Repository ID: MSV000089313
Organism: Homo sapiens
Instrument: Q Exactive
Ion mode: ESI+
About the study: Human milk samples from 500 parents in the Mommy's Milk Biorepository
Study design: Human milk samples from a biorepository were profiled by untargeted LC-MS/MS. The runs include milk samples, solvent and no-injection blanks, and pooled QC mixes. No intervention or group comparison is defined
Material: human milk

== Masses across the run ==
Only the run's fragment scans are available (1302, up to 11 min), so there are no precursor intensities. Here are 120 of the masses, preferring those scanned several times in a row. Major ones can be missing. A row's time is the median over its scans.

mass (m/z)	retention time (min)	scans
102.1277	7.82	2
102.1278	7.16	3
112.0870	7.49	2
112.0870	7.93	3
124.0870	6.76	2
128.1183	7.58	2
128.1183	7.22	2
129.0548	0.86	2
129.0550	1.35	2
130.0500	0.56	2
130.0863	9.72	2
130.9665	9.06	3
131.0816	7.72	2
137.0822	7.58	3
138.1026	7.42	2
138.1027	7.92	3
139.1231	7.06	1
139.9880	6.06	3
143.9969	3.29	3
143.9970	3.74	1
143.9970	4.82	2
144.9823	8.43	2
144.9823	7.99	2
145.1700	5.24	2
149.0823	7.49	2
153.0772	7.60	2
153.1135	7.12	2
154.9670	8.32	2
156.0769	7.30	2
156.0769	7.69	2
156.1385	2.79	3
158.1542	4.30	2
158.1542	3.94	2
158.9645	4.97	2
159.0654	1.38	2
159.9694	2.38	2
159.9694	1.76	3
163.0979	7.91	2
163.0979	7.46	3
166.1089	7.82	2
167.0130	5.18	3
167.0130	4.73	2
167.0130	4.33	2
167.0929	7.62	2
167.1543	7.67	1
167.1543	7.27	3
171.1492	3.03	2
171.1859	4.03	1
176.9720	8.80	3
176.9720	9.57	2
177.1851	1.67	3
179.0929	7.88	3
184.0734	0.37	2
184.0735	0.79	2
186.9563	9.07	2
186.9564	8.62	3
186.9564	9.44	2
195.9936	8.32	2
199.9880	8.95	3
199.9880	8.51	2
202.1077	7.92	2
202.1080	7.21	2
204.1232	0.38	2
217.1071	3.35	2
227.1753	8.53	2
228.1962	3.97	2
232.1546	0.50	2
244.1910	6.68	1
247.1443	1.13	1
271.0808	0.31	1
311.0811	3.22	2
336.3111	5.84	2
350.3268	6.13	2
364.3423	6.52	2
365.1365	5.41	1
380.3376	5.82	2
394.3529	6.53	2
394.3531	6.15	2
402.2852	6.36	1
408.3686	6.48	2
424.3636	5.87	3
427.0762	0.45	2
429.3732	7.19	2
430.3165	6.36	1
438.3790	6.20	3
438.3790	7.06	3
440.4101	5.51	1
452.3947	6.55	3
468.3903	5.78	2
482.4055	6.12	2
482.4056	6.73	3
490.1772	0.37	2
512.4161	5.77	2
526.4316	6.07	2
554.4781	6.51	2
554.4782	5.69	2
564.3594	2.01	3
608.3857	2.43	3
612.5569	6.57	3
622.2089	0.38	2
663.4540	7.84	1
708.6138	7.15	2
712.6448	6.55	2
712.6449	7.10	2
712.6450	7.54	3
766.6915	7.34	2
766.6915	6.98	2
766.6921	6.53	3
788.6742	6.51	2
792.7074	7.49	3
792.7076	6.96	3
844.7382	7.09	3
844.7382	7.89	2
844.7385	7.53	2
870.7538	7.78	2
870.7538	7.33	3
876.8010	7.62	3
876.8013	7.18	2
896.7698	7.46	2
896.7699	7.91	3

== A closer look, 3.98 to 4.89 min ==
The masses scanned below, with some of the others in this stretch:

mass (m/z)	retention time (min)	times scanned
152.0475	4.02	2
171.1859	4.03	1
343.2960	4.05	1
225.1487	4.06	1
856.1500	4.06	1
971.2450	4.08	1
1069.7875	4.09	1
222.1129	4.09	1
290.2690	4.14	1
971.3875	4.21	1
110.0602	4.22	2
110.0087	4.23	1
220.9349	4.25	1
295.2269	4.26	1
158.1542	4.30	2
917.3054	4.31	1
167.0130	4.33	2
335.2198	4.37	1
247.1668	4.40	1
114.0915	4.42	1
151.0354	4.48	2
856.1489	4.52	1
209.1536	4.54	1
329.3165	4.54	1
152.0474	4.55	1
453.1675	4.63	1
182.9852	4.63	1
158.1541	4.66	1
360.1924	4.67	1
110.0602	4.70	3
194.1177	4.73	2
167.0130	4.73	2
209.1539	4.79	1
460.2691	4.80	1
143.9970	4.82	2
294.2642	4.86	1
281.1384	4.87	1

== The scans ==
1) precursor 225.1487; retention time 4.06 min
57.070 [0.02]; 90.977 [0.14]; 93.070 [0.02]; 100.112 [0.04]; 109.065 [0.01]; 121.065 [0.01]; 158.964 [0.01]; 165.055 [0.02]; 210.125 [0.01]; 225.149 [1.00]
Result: C13H21O3+; most likely C13H20O3 as [M+H]+. No structure assigned.

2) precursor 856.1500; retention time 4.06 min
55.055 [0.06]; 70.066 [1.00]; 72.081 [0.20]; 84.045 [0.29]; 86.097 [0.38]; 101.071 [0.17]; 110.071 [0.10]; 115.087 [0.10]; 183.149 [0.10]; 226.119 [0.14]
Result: Fragments with one fitting formula: 115.087 C5H11N2O+, 110.071 C5H8N3+, 101.071 C4H9N2O+, 86.097 C5H12N+, 84.045 C4H6NO+, 72.081 C4H10N+, 70.066 C4H8N+.

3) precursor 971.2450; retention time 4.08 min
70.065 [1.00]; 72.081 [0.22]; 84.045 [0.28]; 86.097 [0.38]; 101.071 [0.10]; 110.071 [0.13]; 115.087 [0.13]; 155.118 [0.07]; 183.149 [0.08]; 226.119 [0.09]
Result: Fragments with one fitting formula: 155.118 C8H15N2O+, 115.087 C5H11N2O+, 110.071 C5H8N3+, 101.071 C4H9N2O+, 86.097 C5H12N+, 84.045 C4H6NO+, 72.081 C4H10N+, 70.065 C4H8N+.

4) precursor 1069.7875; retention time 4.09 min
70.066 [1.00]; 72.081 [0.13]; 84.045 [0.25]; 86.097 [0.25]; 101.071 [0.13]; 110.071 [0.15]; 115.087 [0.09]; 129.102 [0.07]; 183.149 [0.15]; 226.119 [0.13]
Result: Fragments with one fitting formula: 129.102 C6H13N2O+, 115.087 C5H11N2O+, 110.071 C5H8N3+, 101.071 C4H9N2O+, 86.097 C5H12N+, 84.045 C4H6NO+, 72.081 C4H10N+, 70.066 C4H8N+.

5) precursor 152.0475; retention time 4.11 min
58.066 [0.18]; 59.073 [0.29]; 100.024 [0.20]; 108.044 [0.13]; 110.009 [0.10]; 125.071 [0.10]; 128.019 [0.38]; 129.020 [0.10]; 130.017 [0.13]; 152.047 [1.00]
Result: Fragments with one fitting formula: 58.066 C3H8N+.

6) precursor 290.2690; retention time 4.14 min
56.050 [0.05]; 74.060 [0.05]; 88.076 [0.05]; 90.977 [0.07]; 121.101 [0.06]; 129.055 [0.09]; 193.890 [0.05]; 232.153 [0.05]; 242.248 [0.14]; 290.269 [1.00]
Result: Ion formula C16H36NO3+; adduct and structure open. A better scan would help confirm this.

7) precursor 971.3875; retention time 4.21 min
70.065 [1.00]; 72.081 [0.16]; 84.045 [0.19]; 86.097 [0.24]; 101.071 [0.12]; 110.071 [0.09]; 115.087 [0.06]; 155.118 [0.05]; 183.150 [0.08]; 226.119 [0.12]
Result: Fragments with one fitting formula: 115.087 C5H11N2O+, 110.071 C5H8N3+, 101.071 C4H9N2O+, 86.097 C5H12N+, 84.045 C4H6NO+, 72.081 C4H10N+, 70.065 C4H8N+.

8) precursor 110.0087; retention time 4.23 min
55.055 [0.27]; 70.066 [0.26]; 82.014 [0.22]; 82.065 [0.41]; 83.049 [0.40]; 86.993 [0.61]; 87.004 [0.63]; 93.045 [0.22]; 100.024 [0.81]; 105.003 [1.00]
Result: Likely magnesium adduct ion: MgC3H4NO2+. Estimated probability 0.96.

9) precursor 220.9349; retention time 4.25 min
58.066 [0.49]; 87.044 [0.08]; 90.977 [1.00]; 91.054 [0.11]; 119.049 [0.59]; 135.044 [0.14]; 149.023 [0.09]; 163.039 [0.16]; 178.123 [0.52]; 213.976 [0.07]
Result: Not annotated.

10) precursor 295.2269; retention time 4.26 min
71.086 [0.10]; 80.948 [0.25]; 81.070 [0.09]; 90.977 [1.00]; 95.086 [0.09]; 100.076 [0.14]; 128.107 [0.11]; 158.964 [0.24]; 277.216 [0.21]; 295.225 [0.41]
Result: C18H31O3+; most likely C18H30O3 as [M+H]+. No structure assigned. Much of the strong signal is not assigned to this ion.

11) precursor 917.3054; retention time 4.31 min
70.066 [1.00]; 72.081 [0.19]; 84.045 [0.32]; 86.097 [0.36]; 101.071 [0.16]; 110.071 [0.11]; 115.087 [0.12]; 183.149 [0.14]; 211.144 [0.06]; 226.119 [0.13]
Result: Fragments with one fitting formula: 115.087 C5H11N2O+, 110.071 C5H8N3+, 101.071 C4H9N2O+, 86.097 C5H12N+, 84.045 C4H6NO+, 72.081 C4H10N+, 70.066 C4H8N+.

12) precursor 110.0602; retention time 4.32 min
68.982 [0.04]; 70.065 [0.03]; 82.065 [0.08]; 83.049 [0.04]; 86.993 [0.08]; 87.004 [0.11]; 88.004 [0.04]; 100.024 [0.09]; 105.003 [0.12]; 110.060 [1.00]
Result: Tentative composition C6H8NO+. A better scan would help confirm this.

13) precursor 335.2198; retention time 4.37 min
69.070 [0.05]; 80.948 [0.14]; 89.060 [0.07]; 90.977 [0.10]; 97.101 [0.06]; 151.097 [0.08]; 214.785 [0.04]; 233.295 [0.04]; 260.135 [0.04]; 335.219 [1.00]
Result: Ion formula C18H32NaO4+; adduct and structure open. Another ion of the same compound would help confirm this.

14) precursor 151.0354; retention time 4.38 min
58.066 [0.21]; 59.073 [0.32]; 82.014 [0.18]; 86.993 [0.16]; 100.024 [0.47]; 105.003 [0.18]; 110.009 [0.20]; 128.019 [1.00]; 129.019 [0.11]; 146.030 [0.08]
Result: Likely magnesium adduct ion: MgC5H7N2O2+. A better scan would help confirm this. Estimated probability 0.77.

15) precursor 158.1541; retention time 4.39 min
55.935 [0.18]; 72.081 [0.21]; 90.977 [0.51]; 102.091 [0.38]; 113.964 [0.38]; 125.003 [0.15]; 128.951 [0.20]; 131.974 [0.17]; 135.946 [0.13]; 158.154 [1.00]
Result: Ion formula C9H20NO+; adduct and structure open. Much of the strong signal is not assigned to this ion.

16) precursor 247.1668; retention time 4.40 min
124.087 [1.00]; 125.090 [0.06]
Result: Tentative composition C12H19N6+. Estimated probability 0.74.
Assigned peaks:
124.087: C6H10N3+ (loss of C6H9N3)

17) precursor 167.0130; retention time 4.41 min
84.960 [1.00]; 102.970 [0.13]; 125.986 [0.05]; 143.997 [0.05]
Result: Reads as inorganic or metal-containing ion. Estimated probability 0.80.

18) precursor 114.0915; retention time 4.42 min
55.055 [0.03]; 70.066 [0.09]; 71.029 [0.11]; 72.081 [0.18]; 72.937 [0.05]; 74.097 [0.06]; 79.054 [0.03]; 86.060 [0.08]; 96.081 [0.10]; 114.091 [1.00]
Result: C6H12NO+; most likely C6H11NO as [M+H]+. No structure assigned. Estimated probability 0.86.
Assigned peaks:
114.091: C6H12NO+ precursor
96.081: C6H10N+ (loss of H2O)
86.060: C4H8NO+ (loss of C2H4)
79.054: C6H7+ (loss of H2O + NH3)
72.081: C4H10N+ (loss of C2H2O)
70.066: C4H8N+ (loss of C2H4O)
55.055: C4H7+ (loss of C2H5NO)
Chance of each structure for C6H11NO [M+H]+:
3-iminohexan-2-one, CCCC(=N)C(C)=O 8%
2-Acetylpyrrolidine, CC(=O)C1CCCN1 5%
5-iminohexan-2-one, CC(=N)CCC(C)=O 3%
something else 84%

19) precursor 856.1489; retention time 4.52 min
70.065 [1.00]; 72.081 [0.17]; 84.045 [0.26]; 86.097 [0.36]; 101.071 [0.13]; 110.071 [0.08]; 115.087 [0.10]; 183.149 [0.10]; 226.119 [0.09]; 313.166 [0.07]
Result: Fragments with one fitting formula: 115.087 C5H11N2O+, 110.071 C5H8N3+, 101.071 C4H9N2O+, 86.097 C5H12N+, 84.045 C4H6NO+, 72.081 C4H10N+, 70.065 C4H8N+.

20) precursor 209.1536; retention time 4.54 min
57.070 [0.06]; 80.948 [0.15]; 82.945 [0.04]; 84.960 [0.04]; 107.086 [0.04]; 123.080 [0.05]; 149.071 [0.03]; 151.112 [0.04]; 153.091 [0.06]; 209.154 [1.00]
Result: Tentative composition C13H21O2+.

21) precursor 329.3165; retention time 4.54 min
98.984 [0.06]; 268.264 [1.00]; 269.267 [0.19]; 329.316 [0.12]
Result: Likely N,N-dimethyl-3-(tetradecanoylamino)propan-1-amine oxide, CCCCCCCCCCCCCC(=O)NCCC[N+](C)(C)[O-] or a close isomer (C19H40N2O2, [M+H]+). Estimated probability 0.70.
Assigned peaks:
329.316: C19H41N2O2+ precursor
268.264: C17H34NO+ (loss of C2H7NO)

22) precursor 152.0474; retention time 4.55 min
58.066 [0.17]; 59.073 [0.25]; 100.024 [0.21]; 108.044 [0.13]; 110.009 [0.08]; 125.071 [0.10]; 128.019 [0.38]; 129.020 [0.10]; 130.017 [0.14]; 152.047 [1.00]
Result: Tentative composition C6H11KNO+. Another ion of the same compound would help confirm this.

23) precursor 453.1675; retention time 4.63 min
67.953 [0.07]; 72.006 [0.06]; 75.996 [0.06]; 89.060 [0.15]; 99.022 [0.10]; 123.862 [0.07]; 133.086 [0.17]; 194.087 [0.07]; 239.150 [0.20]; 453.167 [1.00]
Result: Tentative composition C24H30KO6+. Another ion of the same compound would help confirm this. Estimated probability 0.53.
Assigned peaks:
453.167: C24H30KO6+ precursor
239.150: C10H23O6+

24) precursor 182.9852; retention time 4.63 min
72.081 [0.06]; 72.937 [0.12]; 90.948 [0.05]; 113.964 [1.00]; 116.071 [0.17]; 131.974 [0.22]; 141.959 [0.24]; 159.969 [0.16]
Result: Reads as inorganic or metal-containing ion. Estimated probability 0.80.

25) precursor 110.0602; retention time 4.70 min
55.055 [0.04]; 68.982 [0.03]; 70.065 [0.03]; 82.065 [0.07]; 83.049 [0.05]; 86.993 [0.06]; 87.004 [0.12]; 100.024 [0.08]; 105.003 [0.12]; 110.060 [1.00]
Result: Tentative composition C6H8NO+. A better scan would help confirm this.

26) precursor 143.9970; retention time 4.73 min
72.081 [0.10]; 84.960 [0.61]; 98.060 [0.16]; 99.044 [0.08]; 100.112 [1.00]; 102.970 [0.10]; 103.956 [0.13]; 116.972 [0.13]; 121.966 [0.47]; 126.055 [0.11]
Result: Reads as inorganic or metal-containing ion. A better scan would help confirm this. Estimated probability 0.78.

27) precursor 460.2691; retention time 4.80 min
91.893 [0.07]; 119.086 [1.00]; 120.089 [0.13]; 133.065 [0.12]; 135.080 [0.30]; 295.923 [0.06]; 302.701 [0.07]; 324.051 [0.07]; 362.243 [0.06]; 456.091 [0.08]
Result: C26H38NO6+; most likely C26H34O6 as [M+NH4]+. No structure assigned. A better scan would help confirm this. Estimated probability 0.76.
Assigned peaks:
135.080: C9H11O+
133.065: C9H9O+
119.086: C9H11+

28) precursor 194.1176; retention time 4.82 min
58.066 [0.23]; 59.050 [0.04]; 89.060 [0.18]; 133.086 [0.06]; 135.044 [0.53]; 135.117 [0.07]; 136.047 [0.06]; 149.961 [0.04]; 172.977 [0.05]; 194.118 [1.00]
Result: Tentative composition C11H16NO2+. Estimated probability 0.66.
Assigned peaks:
194.118: C11H16NO2+ precursor
135.117: C10H15+ (loss of CHNO2)
135.044: C8H7O2+ (loss of C3H9N)
59.050: C3H7O+ (loss of C8H9NO)
58.066: C3H8N+ (loss of C8H8O2)
Chance of each structure for C11H16NO2 [M]+:
(3-carboxyphenyl)methyl-trimethylazanium, C[N+](C)(C)Cc1cccc(C(=O)O)c1 42%
(4-carboxyphenyl)methyl-trimethylazanium, C[N+](C)(C)Cc1ccc(C(=O)O)cc1 5%
something else 53%

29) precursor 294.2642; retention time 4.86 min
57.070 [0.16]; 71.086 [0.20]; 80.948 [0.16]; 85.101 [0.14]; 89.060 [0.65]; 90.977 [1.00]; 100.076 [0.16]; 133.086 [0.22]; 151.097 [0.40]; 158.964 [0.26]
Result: C15H36NO4+; most likely C15H32O4 as [M+NH4]+. No structure assigned. Estimated probability 0.91. Likely class: Organooxygen compounds.
Assigned peaks:
151.097: C6H15O4+ (loss of C9H21N)
85.101: C6H13+
71.086: C5H11+
57.070: C4H9+
Chance of each structure for C15H32O4 [M+NH4]+:
2-[2-(2-nonoxyethoxy)ethoxy]ethanol, CCCCCCCCCOCCOCCOCCO 44%
2-[2-[2-(7-methyloctoxy)ethoxy]ethoxy]ethanol, CC(C)CCCCCCOCCOCCOCCO 3%
2-[2-[2-(6-methyloctoxy)ethoxy]ethoxy]ethanol, CCC(C)CCCCCOCCOCCOCCO 3%
2-[2-[2-(2-methyloctoxy)ethoxy]ethoxy]ethanol, CCCCCCC(C)COCCOCCOCCO 3%
something else 47%

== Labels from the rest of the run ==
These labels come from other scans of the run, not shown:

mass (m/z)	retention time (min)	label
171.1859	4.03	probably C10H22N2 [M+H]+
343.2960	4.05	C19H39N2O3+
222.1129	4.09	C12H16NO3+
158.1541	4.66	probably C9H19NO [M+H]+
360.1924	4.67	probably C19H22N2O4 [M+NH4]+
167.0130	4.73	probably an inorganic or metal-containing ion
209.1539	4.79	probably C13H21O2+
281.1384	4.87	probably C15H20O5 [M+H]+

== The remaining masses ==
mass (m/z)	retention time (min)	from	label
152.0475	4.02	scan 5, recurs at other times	unassigned (perhaps background, or a peak's tail)
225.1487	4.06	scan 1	probably C13H20O3 [M+H]+
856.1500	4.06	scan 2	unassigned
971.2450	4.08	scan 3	unassigned
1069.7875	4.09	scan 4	unassigned
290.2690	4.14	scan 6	probably C16H36NO3+
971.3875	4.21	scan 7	unassigned
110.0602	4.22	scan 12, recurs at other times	tentatively C6H8NO+ (perhaps background, or a peak's tail)
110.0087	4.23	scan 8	probably a magnesium adduct ion
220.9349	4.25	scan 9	unassigned
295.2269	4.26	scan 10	probably C18H30O3 [M+H]+ (the spectrum may be mixed)
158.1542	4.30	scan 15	probably C9H20NO+ (the spectrum may be mixed)
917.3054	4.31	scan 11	unassigned
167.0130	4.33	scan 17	probably an inorganic or metal-containing ion
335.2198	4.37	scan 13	probably C18H32NaO4+
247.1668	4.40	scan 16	tentatively C12H19N6+
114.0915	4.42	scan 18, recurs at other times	probably C6H11NO [M+H]+ (perhaps background, or a peak's tail)
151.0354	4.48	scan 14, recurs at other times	probably a magnesium adduct ion (perhaps background, or a peak's tail)
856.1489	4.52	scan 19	unassigned
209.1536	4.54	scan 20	tentatively C13H21O2+
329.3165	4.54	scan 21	likely N,N-dimethyl-3-(tetradecanoylamino)propan-1-amine oxide or an isomer, C19H40N2O2 [M+H]+, usually a lab contaminant
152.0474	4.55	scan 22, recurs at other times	tentatively C6H11KNO+ (perhaps background, or a peak's tail)
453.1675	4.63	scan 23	tentatively C24H30KO6+
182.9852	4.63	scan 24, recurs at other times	probably an inorganic or metal-containing ion (perhaps background, or a peak's tail)
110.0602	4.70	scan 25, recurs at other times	tentatively C6H8NO+ (perhaps background, or a peak's tail)
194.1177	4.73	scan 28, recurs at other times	tentatively C11H16NO2+ (perhaps background, or a peak's tail)
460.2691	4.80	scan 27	probably C26H34O6 [M+NH4]+
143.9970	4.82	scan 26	probably an inorganic or metal-containing ion
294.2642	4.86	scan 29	probably C15H32O4 [M+NH4]+